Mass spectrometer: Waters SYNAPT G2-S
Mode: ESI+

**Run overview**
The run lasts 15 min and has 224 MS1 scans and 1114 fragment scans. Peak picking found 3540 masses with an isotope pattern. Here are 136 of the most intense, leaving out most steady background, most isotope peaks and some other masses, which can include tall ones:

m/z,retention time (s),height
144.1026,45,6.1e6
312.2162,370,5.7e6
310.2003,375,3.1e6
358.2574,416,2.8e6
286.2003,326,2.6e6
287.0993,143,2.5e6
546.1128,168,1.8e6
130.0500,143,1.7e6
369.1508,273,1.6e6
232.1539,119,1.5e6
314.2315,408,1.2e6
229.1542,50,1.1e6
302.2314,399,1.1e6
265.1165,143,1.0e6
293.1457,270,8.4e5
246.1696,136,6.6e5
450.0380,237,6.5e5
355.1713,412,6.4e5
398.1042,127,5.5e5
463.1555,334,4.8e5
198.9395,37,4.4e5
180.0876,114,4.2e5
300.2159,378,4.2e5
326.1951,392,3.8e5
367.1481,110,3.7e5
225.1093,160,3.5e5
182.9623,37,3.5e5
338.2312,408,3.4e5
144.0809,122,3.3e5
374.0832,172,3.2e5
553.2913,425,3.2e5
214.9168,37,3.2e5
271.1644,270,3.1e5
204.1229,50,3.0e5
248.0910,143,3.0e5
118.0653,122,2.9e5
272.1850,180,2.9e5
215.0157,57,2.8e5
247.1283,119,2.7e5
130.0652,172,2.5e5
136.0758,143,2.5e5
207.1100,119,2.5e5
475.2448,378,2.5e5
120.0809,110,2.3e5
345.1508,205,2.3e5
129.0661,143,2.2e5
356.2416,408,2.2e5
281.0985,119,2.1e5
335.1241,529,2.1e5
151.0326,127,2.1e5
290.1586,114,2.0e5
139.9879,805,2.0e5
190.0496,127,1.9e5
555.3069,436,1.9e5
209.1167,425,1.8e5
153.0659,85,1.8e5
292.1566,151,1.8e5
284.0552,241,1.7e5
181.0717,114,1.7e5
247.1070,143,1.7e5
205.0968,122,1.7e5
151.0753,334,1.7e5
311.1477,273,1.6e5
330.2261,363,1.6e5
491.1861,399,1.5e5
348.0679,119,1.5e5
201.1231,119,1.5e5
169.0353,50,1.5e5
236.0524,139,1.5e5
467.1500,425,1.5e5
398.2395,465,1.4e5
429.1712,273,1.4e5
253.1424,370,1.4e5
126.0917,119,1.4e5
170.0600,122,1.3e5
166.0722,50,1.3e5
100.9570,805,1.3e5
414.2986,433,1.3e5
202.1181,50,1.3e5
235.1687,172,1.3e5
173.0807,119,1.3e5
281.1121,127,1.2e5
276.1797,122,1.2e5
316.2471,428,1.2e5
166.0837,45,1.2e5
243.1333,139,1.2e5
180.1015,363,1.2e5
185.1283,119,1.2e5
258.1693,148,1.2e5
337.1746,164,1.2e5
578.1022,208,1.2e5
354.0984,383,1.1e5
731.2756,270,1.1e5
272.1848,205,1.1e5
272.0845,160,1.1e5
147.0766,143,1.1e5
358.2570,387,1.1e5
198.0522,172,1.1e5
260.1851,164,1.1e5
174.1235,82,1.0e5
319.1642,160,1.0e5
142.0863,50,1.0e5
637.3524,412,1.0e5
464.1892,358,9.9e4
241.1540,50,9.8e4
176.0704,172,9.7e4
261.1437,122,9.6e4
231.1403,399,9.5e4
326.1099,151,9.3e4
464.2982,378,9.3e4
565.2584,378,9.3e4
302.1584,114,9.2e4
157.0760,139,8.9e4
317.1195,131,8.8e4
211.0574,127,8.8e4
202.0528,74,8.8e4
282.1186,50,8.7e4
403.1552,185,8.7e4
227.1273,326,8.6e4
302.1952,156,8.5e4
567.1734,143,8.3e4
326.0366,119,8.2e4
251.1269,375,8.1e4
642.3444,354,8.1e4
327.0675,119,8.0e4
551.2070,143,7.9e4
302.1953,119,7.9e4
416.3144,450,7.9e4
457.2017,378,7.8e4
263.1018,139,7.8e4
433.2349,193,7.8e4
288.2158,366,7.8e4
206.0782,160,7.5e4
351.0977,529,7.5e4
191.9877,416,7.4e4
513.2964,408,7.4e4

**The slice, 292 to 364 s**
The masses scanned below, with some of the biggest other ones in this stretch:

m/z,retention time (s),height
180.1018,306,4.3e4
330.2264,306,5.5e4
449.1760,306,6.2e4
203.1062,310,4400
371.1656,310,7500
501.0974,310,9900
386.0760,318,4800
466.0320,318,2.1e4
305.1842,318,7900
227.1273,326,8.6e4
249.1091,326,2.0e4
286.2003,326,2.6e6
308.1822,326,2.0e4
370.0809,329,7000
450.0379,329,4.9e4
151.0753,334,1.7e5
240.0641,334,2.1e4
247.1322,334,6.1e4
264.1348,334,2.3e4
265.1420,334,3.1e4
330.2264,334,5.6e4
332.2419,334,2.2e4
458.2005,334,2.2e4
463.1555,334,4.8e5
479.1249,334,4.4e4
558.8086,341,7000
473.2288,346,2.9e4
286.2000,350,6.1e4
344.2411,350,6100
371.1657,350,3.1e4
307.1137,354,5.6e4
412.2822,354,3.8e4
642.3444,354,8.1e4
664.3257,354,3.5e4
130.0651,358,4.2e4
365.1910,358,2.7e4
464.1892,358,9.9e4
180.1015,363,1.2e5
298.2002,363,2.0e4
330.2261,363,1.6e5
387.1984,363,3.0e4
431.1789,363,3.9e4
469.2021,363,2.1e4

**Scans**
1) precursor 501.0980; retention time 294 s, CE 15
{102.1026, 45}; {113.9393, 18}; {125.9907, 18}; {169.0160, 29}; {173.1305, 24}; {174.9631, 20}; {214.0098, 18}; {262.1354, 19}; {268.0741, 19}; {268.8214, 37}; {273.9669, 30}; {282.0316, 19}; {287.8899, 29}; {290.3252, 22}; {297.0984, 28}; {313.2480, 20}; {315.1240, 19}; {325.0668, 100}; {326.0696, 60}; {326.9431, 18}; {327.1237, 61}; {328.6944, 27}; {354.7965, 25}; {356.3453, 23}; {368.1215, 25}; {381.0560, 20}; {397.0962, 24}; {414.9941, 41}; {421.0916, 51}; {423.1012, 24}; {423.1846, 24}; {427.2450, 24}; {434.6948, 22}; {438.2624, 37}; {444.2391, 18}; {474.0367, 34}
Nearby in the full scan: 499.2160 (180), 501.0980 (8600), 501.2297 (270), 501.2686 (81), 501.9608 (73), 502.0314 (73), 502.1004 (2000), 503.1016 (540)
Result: Composition C22H22NaO12+; not identified further. This scan alone may not settle the call. Much of the strong signal is not assigned to this ion.

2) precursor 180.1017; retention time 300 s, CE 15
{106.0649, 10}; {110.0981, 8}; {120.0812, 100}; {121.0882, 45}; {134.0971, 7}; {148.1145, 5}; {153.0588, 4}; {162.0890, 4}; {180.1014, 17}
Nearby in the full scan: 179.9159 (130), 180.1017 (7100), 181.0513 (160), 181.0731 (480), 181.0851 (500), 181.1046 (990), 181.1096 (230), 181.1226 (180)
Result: C10H14NO2+; most likely C10H13NO2 as [M+H]+. No structure assigned. Estimated probability 0.79. Likely class: Pyridines and derivatives.
Peaks:
- m/z 180.1014 C10H14NO2+ precursor
- m/z 134.0971 C9H12N+ (loss of CH2O2)
- m/z 120.0812 C8H10N+ (loss of C2H4O2)
- m/z 106.0649 C7H8N+ (loss of C3H6O2)

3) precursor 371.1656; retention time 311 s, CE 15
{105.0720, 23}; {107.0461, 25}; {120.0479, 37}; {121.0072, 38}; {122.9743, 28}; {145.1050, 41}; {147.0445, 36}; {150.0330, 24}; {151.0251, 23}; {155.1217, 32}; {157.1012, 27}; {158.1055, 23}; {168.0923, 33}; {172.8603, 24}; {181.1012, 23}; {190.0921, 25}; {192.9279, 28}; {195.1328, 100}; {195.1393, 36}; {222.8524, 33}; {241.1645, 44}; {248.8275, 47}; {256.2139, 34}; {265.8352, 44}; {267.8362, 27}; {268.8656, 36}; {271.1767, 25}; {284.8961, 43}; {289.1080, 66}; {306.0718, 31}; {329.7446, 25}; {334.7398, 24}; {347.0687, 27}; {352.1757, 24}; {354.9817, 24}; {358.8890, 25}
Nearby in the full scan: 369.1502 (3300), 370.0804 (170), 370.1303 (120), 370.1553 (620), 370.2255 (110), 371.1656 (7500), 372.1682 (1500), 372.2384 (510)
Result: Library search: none. No formula scored well. Neutral losses: C6H8O6 to 195.1328. By mass alone: 157.1012 C12H13+.

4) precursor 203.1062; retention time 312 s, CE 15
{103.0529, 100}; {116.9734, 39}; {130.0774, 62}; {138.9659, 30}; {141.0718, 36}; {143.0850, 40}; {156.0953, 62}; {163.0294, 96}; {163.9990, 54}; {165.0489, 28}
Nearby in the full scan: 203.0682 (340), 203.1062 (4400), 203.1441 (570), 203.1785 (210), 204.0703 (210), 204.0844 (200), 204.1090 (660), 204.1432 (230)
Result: Best ion formula, uncertain: C13H15O2+. Much of the strong signal is not assigned to this ion.

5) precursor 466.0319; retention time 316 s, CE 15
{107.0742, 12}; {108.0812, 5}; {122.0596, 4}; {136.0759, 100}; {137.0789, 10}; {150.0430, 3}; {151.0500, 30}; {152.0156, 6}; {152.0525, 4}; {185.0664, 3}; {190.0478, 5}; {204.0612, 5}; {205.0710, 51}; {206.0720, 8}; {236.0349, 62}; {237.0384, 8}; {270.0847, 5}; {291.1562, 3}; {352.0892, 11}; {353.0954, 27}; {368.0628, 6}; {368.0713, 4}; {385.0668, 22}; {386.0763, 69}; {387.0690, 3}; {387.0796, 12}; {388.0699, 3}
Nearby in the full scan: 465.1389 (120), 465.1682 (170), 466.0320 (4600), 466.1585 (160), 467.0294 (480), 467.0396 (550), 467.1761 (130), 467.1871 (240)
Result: C16H15F3N3O6S2+; most likely C16H14F3N3O6S2 as [M+H]+. No structure assigned. Estimated probability 0.86.
Peaks:
- m/z 386.0763 C16H15F3N3O3S+ (loss of SO3)
- m/z 368.0628 C16H15FNO6S+ (loss of F2N2S)
- m/z 353.0954 C16H15F2N2O5+ (loss of FNOS2)
- m/z 352.0892 C16H13F3N3O3+ (loss of H2O3S2)
- m/z 151.0500 C7H7N2O2+
- m/z 122.0596 C7H8NO+

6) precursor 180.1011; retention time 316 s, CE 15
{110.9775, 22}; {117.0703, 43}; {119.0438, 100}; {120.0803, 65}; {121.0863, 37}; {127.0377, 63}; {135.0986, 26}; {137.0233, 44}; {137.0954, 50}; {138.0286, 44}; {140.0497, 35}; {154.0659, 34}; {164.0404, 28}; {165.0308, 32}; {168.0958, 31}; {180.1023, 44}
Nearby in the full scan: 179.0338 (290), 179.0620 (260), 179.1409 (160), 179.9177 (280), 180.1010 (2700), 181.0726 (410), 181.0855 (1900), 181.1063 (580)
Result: Composition C10H14NO2+; not identified further. This scan alone may not settle the call. Much of the strong signal is not assigned to this ion.

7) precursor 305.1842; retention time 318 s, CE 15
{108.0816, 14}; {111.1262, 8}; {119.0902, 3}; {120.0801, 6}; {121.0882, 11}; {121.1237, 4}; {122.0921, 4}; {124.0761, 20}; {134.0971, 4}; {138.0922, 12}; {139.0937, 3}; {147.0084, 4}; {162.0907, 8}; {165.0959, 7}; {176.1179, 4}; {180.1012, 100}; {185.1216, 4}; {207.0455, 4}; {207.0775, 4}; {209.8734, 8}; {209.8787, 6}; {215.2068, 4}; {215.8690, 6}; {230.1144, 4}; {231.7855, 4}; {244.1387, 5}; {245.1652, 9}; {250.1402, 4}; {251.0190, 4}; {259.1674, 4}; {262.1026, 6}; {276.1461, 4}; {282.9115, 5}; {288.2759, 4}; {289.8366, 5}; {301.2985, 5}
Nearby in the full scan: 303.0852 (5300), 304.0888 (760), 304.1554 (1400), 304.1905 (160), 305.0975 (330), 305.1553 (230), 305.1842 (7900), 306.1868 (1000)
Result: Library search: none. Ranked ion formulas (unconfirmed): C17H25N2O3+, score 0.27. By mass alone: 108.0816 C7H10N+.

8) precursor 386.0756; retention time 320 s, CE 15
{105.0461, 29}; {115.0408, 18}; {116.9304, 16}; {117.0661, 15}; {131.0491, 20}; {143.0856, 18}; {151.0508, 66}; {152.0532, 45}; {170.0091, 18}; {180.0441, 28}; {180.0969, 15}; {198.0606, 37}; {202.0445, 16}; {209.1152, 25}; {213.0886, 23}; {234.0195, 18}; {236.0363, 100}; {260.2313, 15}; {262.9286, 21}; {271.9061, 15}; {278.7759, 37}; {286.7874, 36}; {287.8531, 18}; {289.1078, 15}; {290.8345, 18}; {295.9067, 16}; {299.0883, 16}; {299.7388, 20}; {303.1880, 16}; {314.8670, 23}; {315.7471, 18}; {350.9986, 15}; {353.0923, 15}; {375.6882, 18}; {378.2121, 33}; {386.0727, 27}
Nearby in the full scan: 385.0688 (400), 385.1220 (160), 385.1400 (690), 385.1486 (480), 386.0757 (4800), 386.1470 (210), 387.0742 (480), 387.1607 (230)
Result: Elutes with scan 5, which has this ion among its fragments, so it may be a piece formed before the scan. From this scan alone: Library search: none. No formula scored well. By mass alone: 170.0091 C6H4NO5+, 143.0856 C11H11+.

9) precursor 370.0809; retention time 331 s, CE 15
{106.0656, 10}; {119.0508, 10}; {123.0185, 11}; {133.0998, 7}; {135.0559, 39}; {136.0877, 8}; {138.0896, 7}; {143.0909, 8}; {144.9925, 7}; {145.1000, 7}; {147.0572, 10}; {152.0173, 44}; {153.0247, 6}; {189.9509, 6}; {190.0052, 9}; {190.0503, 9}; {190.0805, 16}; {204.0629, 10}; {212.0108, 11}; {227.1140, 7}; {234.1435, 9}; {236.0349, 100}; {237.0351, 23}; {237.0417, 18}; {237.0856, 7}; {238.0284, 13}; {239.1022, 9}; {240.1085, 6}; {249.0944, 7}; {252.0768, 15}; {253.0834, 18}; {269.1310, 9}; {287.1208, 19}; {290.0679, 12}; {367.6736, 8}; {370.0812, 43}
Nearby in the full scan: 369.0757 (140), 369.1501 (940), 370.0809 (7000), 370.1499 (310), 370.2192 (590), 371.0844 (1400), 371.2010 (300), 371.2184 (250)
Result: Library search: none. No formula scored well. By mass alone: 106.0656 C7H8N+.

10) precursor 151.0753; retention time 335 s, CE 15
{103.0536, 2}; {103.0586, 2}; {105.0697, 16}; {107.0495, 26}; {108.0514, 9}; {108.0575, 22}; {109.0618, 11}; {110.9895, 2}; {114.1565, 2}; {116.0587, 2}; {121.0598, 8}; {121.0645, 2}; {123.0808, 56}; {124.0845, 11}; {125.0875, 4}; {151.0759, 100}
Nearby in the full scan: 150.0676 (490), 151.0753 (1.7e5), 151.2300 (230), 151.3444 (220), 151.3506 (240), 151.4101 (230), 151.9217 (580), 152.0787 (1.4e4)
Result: C9H11O2+; most likely C9H10O2 as [M+H]+. No structure assigned. Estimated probability 0.92.
Peaks:
- m/z 151.0759 C9H11O2+ precursor
- m/z 123.0808 C8H11O+ (loss of CO)
- m/z 121.0645 C8H9O+ (loss of CH2O)
- m/z 107.0495 C7H7O+ (loss of C2H4O)
- m/z 105.0697 C8H9+ (loss of CH2O2)
- m/z 103.0536 C8H7+ (loss of CH4O2)
Ranked candidates for C9H10O2 [M+H]+:
- 0.12 3,5-Dimethyl-4-hydroxybenzaldehyde, Cc1cc(C=O)cc(C)c1O
- 0.04 4-hydroxy-2,6-dimethylbenzaldehyde, Cc1cc(O)cc(C)c1C=O
- 0.84 none of these

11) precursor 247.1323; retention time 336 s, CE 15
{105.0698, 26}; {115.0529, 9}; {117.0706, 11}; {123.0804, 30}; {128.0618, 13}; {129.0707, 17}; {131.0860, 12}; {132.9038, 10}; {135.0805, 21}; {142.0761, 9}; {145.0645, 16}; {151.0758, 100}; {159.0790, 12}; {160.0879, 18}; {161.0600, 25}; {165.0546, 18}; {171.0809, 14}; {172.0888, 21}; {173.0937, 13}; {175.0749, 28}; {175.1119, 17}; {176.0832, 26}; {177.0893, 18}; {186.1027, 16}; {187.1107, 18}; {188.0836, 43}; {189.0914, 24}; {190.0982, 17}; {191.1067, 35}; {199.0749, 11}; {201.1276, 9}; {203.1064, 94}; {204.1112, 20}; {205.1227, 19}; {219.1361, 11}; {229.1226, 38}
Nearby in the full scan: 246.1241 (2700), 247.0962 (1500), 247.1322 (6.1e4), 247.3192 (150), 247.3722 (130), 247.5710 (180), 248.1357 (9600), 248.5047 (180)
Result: Composition C15H19O3+; not identified further. Estimated probability 1.00.
Peaks:
- m/z 229.1226 C15H17O2+ (loss of H2O)
- m/z 205.1227 C13H17O2+ (loss of C2H2O)
- m/z 203.1064 C13H15O2+ (loss of C2H4O)
- m/z 201.1276 C14H17O+ (loss of CH2O2)
- m/z 199.0749 C13H11O2+
- m/z 191.1067 C12H15O2+ (loss of C3H4O)
- m/z 189.0914 C12H13O2+ (loss of C3H6O)
- m/z 187.1107 C13H15O+ (loss of C2H4O2)
- m/z 175.1119 C12H15O+ (loss of C3H4O2)
- m/z 175.0749 C11H11O2+ (loss of C4H8O)
- m/z 171.0809 C12H11O+ (loss of C3H8O2)
- m/z 165.0546 C9H9O3+ (loss of C6H10)
- m/z 161.0600 C10H9O2+ (loss of C5H10O)
- m/z 151.0758 C9H11O2+ (loss of C6H8O)
- m/z 145.0645 C10H9O+ (loss of C5H10O2)
- m/z 135.0805 C9H11O+ (loss of C6H8O2)
- m/z 131.0860 C10H11+ (loss of C5H8O3)
- m/z 129.0707 C10H9+ (loss of C5H10O3)
- m/z 123.0804 C8H11O+ (loss of C7H8O2)
- m/z 117.0706 C9H9+ (loss of C6H10O3)
- m/z 105.0698 C8H9+ (loss of C7H10O3)

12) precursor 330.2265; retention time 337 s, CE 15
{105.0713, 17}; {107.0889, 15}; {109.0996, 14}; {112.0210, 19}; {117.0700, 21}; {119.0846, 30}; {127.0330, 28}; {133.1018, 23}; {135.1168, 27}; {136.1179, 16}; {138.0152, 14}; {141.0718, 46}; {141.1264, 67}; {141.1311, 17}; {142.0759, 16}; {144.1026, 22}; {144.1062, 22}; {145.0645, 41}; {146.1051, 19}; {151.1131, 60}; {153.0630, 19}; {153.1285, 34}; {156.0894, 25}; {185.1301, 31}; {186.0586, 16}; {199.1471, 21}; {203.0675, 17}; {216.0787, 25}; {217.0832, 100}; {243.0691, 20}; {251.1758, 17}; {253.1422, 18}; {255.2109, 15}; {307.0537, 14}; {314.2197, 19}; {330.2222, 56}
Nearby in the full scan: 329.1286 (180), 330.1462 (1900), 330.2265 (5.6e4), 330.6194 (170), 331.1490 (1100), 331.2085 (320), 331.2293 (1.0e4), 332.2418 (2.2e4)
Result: Best ion formula, uncertain: C17H32NO5+. This scan alone may not settle the call. Much of the strong signal is not assigned to this ion.

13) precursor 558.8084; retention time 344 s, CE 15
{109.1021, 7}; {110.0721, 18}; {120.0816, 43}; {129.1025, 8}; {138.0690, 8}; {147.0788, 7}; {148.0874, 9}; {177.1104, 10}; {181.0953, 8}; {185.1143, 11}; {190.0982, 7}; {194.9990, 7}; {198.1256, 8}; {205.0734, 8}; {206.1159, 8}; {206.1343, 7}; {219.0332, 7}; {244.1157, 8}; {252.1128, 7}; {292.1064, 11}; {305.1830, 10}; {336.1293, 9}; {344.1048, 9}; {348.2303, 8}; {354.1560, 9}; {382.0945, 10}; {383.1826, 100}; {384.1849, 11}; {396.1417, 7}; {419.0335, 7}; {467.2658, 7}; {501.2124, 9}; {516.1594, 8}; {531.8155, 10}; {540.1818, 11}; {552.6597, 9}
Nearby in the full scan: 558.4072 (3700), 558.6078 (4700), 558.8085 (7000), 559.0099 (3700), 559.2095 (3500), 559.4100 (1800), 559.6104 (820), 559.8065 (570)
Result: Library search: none. No formula scored well. By mass alone: 120.0816 C8H10N+, 109.1021 C8H13+. Commonly read as 120.0816 (phenylalanine immonium), though other structures fit. The spectrum may be mixed.

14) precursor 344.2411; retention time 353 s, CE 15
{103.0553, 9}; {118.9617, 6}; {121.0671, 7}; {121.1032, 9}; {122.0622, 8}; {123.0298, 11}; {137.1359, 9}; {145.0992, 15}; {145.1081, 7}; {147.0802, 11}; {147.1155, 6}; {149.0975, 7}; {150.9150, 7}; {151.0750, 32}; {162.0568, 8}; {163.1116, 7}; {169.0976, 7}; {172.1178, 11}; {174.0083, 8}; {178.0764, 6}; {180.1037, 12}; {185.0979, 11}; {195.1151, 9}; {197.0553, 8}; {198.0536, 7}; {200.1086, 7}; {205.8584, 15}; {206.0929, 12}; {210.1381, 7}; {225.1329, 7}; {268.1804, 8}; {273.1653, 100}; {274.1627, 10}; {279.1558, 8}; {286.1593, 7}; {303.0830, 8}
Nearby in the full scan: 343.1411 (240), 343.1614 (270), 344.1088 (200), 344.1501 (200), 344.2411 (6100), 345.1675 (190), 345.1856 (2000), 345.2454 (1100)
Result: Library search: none. No formula scored well. By mass alone: 103.0553 C8H7+.

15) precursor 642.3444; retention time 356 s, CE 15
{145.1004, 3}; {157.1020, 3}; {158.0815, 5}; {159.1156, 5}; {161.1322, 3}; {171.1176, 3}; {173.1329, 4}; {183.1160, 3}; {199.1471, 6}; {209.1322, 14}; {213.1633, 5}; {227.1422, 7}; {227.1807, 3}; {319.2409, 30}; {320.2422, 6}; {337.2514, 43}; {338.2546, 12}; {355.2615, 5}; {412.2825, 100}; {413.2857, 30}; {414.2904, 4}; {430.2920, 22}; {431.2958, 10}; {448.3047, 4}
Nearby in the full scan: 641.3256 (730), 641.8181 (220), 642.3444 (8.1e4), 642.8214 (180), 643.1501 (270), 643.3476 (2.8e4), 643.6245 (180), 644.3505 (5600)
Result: Composition C32H52NO12+; not identified further. Estimated probability 0.98. Likely class: Steroids and steroid derivatives.
Peaks:
- m/z 355.2615 C24H35O2+
- m/z 337.2514 C24H33O+
- m/z 319.2409 C24H31+
- m/z 227.1422 C16H19O+
- m/z 213.1633 C16H21+
- m/z 209.1322 C16H17+
- m/z 199.1471 C15H19+
- m/z 159.1156 C12H15+
- m/z 158.0815 C7H12NO3+

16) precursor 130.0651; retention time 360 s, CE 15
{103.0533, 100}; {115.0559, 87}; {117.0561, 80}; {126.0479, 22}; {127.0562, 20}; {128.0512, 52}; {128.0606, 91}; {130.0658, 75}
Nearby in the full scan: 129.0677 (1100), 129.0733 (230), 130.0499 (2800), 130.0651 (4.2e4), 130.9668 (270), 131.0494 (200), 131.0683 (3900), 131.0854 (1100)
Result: Best ion formula, uncertain: C9H8N+. This scan alone may not settle the call.

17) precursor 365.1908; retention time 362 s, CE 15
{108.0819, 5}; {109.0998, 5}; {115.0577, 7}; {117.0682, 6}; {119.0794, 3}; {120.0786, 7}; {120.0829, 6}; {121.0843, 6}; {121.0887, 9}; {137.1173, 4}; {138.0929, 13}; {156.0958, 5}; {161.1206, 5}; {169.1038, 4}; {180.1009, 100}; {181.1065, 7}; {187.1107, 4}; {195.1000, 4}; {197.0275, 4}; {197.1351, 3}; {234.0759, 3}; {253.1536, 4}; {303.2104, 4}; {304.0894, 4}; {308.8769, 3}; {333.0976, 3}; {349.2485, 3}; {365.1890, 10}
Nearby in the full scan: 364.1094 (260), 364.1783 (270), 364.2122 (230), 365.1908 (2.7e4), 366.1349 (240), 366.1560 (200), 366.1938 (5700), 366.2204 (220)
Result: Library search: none. No formula scored well. By mass alone: 138.0929 C8H12NO+, 108.0819 C7H10N+.

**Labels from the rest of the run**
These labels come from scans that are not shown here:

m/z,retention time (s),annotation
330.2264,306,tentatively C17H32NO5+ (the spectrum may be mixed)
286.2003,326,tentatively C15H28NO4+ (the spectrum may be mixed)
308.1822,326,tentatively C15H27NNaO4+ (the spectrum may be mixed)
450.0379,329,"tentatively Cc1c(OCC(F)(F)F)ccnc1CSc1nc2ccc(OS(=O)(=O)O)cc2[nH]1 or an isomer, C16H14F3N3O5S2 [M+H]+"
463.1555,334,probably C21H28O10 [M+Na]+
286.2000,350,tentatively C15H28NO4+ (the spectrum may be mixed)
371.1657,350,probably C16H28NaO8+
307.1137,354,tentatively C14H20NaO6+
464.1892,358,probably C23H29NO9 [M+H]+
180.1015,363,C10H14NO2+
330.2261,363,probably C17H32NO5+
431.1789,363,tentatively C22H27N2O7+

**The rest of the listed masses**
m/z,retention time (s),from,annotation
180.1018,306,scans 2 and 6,probably C10H13NO2 [M+H]+
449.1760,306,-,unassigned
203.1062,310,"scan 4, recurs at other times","tentatively C13H15O2+ (the spectrum may be mixed) (perhaps background, or a peak's tail)"
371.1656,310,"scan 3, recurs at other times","unassigned (perhaps background, or a peak's tail)"
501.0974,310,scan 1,probably C22H22NaO12+ (the spectrum may be mixed)
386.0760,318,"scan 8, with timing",probably an in-source fragment of the molecule that gives 466.0320 (C16H14F3N3O6S2)
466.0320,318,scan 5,probably C16H14F3N3O6S2 [M+H]+
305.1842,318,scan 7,unassigned
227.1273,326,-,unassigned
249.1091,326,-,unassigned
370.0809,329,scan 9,unassigned
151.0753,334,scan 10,probably C9H10O2 [M+H]+
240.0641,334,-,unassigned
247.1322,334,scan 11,C15H19O3+
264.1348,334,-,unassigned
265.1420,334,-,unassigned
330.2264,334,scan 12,tentatively C17H32NO5+ (the spectrum may be mixed)
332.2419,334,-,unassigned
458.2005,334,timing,probably [M+NH4]+ of the molecule that gives 463.1555 (C21H28O10)
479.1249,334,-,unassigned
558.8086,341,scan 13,unassigned
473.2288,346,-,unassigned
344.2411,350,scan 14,unassigned
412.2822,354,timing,probably an in-source fragment of the molecule that gives 642.3444 (C32H52NO12+)
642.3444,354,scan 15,C32H52NO12+
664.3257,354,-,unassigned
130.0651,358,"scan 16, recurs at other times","tentatively C9H8N+ (perhaps background, or a peak's tail)"
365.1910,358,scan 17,unassigned
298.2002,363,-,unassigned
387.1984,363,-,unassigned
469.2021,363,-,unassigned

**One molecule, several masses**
- At 318 s, 2 masses probably come from one molecule, C16H14F3N3O6S2: 466.0320 [M+H]+ and 386.0760 fragment.
- At 334 s, 2 masses probably come from one molecule, C21H28O10: 463.1555 [M+Na]+ and 458.2005 [M+NH4]+.